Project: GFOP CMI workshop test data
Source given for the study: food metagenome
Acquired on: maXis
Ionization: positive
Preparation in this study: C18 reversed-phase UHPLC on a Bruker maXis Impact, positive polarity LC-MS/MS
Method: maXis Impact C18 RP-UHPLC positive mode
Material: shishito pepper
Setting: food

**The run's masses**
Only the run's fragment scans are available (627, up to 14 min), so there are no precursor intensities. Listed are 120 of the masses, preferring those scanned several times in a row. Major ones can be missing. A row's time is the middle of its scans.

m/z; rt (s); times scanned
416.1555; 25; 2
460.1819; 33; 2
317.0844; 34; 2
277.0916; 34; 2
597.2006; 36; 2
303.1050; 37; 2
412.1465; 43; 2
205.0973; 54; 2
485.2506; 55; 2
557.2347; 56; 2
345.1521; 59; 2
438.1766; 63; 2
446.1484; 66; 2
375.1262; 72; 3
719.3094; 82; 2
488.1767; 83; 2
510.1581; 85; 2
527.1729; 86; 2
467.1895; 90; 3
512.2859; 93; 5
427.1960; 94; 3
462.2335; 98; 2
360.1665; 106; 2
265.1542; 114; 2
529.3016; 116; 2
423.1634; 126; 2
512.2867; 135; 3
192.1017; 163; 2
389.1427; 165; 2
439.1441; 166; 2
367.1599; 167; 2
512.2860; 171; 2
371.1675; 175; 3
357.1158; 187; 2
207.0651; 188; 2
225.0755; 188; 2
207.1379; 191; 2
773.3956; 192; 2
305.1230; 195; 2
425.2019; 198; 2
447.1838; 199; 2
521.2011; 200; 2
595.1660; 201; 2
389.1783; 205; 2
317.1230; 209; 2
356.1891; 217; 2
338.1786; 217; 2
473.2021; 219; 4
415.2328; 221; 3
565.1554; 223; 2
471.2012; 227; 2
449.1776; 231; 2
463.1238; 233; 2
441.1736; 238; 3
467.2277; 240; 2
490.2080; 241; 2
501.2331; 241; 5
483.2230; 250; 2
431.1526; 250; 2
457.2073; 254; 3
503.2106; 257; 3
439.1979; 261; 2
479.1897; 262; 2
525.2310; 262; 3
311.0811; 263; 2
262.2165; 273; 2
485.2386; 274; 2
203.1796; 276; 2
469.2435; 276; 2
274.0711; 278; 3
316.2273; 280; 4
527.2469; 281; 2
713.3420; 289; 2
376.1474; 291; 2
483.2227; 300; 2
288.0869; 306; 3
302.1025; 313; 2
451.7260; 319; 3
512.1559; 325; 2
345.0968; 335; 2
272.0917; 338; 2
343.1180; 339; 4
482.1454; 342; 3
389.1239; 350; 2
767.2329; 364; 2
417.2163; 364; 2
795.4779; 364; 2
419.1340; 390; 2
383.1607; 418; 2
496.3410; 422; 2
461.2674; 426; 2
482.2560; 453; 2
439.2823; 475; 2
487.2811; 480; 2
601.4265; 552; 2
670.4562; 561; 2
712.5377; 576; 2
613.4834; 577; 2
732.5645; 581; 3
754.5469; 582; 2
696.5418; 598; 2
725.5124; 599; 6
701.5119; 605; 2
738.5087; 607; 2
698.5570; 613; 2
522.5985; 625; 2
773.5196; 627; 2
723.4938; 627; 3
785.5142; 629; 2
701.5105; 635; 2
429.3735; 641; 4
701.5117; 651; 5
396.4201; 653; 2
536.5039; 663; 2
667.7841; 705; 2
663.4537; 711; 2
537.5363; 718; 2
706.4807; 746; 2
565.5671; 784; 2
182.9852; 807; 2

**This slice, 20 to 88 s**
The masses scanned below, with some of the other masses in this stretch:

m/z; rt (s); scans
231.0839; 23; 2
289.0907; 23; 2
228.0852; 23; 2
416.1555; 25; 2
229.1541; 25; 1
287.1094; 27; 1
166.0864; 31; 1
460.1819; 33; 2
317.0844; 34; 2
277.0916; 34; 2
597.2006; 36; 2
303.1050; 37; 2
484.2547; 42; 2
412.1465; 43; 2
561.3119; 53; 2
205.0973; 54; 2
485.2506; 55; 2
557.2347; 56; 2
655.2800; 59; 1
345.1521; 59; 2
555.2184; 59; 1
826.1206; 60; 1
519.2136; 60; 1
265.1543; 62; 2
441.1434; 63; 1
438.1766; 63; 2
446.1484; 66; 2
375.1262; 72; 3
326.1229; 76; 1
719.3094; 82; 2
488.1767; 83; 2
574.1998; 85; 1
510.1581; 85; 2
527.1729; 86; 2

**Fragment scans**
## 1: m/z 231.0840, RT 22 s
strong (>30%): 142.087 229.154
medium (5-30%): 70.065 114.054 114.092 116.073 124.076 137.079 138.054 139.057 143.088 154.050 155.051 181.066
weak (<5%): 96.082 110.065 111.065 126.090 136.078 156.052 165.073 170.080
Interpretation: Low-mass fragments fit 124.076 C7H10NO+, 70.065 C4H8N+.

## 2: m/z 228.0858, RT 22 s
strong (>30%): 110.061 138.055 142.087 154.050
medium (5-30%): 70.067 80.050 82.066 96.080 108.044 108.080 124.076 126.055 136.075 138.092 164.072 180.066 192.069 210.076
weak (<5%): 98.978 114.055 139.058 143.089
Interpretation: Ion formula C10H14NO5+; adduct and structure open.
Peak formulas, by exact mass: 80.050 C5H6N+; 82.066 C5H8N+; 96.080 C6H10N+; 108.044 C6H6NO+; 108.080 C7H10N+; 110.061 C6H8NO+; 114.055 C5H8NO2+; 124.076 C7H10NO+; 126.055 C6H8NO2+; 138.055 C7H8NO2+; 138.092 C8H12NO+; 142.087 C7H12NO2+; 154.050 C7H8NO3+; 164.072 C9H10NO2+; 180.066 C9H10NO3+; 210.076 C10H12NO4+

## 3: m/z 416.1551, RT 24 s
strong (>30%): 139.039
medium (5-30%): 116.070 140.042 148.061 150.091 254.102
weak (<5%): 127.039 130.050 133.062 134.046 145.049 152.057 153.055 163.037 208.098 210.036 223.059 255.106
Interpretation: Best ion formula, uncertain: C18H26NO10+.
Peak formulas, by exact mass: 116.070 C5H10NO2+; 139.039 C7H7O3+; 148.061 C5H10NO4+; 150.091 C9H12NO+; 153.055 C8H9O3+; 254.102 C12H16NO5+

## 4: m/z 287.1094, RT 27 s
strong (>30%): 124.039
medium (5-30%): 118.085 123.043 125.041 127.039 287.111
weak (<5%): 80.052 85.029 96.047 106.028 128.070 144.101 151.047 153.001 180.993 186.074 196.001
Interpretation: Unassigned.

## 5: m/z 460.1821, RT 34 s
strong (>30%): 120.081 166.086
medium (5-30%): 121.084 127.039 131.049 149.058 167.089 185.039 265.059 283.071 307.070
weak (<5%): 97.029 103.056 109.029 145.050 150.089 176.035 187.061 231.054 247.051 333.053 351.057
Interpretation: C20H30NO11+; most likely C20H29NO11 as [M+H]+. No structure assigned.
Peak formulas, by exact mass: 97.029 C5H5O2+; 120.081 C8H10N+; 127.039 C6H7O3+; 131.049 C9H7O+; 166.086 C9H12NO2+; 265.059 C12H11NO6+•

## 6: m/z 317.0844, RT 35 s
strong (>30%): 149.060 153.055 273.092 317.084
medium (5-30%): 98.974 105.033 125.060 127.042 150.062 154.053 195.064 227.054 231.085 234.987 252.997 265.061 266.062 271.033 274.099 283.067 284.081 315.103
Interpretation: Low-mass fragments fit 153.055 C8H9O3+, 125.060 C7H9O2+.

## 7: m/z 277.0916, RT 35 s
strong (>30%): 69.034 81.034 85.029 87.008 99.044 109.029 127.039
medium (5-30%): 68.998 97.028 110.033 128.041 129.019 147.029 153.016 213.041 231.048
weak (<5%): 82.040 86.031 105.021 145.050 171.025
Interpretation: Ion formula C11H17O8+; adduct and structure open.
Peak formulas, by exact mass: 68.998 C3HO2+; 69.034 C4H5O+; 81.034 C5H5O+; 85.029 C4H5O2+; 87.008 C3H3O3+; 97.028 C5H5O2+; 99.044 C5H7O2+; 109.029 C6H5O2+; 127.039 C6H7O3+; 129.019 C5H5O4+; 147.029 C5H7O5+

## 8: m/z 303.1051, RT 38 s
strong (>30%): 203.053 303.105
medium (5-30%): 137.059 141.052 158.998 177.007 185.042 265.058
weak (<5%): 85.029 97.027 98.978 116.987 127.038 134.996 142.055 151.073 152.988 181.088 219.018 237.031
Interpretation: C11H20NaO8+; most likely C11H20O8 as [M+Na]+. No structure assigned.
Peak formulas, by exact mass: 85.029 C4H5O2+; 127.038 C4H8NaO3+; 137.059 C8H9O2+; 141.052 C5H10NaO3+; 151.073 C7H12NaO2+; 185.042 C6H10NaO5+; 203.053 C6H12NaO6+; 303.105 C11H20NaO8+ (precursor)

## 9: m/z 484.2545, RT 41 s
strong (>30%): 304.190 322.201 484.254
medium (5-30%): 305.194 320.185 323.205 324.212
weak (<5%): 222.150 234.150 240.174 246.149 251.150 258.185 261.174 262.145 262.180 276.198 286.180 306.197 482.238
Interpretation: C24H38NO9+; most likely C24H37NO9 as [M+H]+. No structure assigned.
Peak formulas, by exact mass: 304.190 C18H26NO3+; 320.185 C18H26NO4+; 322.201 C18H28NO4+; 484.254 C24H38NO9+ (precursor)

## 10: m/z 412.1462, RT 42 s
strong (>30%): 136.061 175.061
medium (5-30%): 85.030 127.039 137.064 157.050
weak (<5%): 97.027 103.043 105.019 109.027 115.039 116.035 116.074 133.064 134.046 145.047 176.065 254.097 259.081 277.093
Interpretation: Best ion formula, uncertain: C16H22N5O8+.
Peak formulas, by exact mass: 127.039 C6H7O3+; 175.061 C7H11O5+

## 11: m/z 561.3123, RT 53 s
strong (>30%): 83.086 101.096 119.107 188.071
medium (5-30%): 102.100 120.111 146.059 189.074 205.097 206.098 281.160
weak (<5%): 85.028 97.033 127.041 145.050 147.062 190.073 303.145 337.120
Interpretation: Low-mass fragments fit 119.107 C6H15O2+, 101.096 C6H13O+.

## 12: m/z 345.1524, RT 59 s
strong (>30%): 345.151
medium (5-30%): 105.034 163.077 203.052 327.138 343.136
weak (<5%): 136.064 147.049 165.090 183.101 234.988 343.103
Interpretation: C14H26NaO8+; most likely C14H26O8 as [M+Na]+. No structure assigned.

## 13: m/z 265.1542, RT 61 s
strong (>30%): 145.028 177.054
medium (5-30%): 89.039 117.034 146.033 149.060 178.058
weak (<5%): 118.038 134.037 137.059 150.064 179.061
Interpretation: [M+H]+, C14H20N2O3, COc1cc(C=CC(=O)NCCCCN)ccc1O, Feruloylputrescine [level 2].
Peak formulas, by exact mass: 89.039 C7H5+; 117.034 C8H5O+; 145.028 C9H5O2+; 149.060 C9H9O2+ (*C=Cc1ccc(O)c(OC)c1); 177.054 C10H9O3+ feruloyl acylium

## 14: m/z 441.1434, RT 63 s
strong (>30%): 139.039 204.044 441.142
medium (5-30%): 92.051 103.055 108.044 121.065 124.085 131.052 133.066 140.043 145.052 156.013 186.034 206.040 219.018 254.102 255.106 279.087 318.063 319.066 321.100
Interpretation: Likely Cc1cc(C)nc(NS(=O)(=O)c2ccc(NC3OC(CO)C(O)C(O)C3O)cc2)n1 (C18H24N4O7S, [M+H]+).
Peak formulas, by exact mass: 103.055 C8H7+; 108.044 C6H6NO+; 121.065 C8H9O+; 131.052 C6H11OS+; 139.039 C7H7O3+; 145.052 C9H7NO+•; 206.040 C5H8N3O6+; 219.018 C5H7N4O4S+; 441.142 C18H25N4O7S+ (precursor)
Chance of each structure for C18H24N4O7S [M+H]+: 72% Cc1cc(C)nc(NS(=O)(=O)c2ccc(NC3OC(CO)C(O)C(O)C3O)cc2)n1; 28% something else

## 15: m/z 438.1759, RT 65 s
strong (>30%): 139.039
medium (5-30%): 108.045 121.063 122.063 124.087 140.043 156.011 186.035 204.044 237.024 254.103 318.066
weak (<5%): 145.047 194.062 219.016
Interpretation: Low-mass fragments fit 124.087 C6H10N3+, 108.045 C6H6NO+.

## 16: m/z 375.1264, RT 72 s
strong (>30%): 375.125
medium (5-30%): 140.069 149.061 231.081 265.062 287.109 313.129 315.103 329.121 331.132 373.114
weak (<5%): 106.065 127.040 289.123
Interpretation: Ion formula C14H24NaO10+; adduct and structure open. A better scan would help confirm this.

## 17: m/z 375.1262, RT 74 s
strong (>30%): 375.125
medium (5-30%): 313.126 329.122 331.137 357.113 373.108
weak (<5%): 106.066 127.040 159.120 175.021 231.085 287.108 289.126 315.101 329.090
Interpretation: C14H24NaO10+; most likely C14H24O10 as [M+Na]+. No structure assigned. A better scan would help confirm this.
Peak formulas, by exact mass: 127.040 C6H7O3+; 175.021 C4H8NaO6+; 231.085 C8H16NaO6+; 289.126 C11H22NaO7+; 313.126 C13H22NaO7+; 329.122 C13H22NaO8+; 331.137 C13H24NaO8+; 375.125 C14H24NaO10+ (precursor)
Chance of each structure for C14H24O10 [M+Na]+: 11% CCOC1OC(COC(=O)CC(C)(O)CC(=O)O)C(O)C(O)C1O; 3% CCOC1OC(CO)C(OC(=O)CC(C)(O)CC(=O)O)C(O)C1O; 86% something else

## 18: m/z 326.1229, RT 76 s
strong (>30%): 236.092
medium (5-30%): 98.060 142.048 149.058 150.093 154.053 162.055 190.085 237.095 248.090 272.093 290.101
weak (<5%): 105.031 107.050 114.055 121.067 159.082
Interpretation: Ion formula C15H20NO7+; adduct and structure open.
Peak formulas, by exact mass: 98.060 C5H8NO+; 114.055 C5H8NO2+; 162.055 C9H8NO2+; 236.092 C12H14NO4+

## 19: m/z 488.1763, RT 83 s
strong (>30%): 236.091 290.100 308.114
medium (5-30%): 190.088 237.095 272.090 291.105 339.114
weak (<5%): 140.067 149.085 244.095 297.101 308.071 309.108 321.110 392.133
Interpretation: C21H30NO12+; most likely C21H29NO12 as [M+H]+. No structure assigned.
Peak formulas, by exact mass: 236.091 C12H14NO4+; 290.100 C12H18O8+•; 308.114 C15H18NO6+

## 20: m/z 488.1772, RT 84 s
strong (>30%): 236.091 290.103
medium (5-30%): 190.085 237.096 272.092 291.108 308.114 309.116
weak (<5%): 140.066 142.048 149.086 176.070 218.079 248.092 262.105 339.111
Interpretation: C21H30NO12+; most likely C21H29NO12 as [M+H]+. No structure assigned.
Peak formulas, by exact mass: 236.091 C12H14NO4+; 290.103 C15H16NO5+; 308.114 C15H18NO6+

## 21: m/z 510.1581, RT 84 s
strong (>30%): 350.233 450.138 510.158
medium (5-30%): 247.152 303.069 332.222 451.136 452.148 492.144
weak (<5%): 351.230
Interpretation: Appears at about the same time as scan 19, and the two masses fit one molecule, C21H29NO12, as [M+H]+ there and [M+Na]+ here. That would make the ion C21H29NNaO12+.
Peak formulas, by exact mass: 303.069 C10H16NaO9+; 450.138 C19H25NNaO10+; 510.158 C21H29NNaO12+ (precursor)

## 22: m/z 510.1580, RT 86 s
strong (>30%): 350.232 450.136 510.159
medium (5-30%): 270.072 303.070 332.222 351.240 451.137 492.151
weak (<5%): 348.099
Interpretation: Elutes with scan 19, and together they fit one molecule, C21H29NO12, as [M+H]+ there and [M+Na]+ here. That would make the ion C21H29NNaO12+.

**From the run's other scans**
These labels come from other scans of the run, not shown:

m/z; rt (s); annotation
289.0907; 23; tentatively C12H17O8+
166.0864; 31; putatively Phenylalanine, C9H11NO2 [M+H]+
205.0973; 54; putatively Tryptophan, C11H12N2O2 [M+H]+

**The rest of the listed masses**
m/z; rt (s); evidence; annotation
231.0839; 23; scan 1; unassigned
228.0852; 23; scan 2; C10H14NO5+
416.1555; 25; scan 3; tentatively C18H26NO10+
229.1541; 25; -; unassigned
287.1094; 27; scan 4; unassigned
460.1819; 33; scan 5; probably C20H29NO11 [M+H]+
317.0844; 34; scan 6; unassigned
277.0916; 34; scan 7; C11H17O8+
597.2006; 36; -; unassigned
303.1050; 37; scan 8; probably C11H20O8 [M+Na]+
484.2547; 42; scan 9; probably C24H37NO9 [M+H]+
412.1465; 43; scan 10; tentatively C16H22N5O8+
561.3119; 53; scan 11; unassigned
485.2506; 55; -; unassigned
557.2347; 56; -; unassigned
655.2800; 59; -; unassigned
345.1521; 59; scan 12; probably C14H26O8 [M+Na]+
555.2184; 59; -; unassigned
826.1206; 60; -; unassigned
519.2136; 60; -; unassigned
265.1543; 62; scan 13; putatively Feruloylputrescine, C14H20N2O3 [M+H]+
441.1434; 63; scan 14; likely Cc1cc(C)nc(NS(=O)(=O)c2ccc(NC3OC(CO)C(O)C(O)C3O)cc2)n1, C18H24N4O7S [M+H]+
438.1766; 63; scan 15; unassigned
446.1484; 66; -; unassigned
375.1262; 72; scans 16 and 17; probably C14H24O10 [M+Na]+
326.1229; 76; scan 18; C15H20NO7+
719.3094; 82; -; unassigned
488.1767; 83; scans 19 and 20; probably C21H29NO12 [M+H]+
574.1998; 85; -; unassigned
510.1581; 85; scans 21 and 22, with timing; probably [M+Na]+ of the molecule that gives 488.1767 (C21H29NO12)
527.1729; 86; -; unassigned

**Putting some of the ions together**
- At 83 s, 2 masses probably come from one molecule, C21H29NO12: 488.1767 [M+H]+ and 510.1581 [M+Na]+.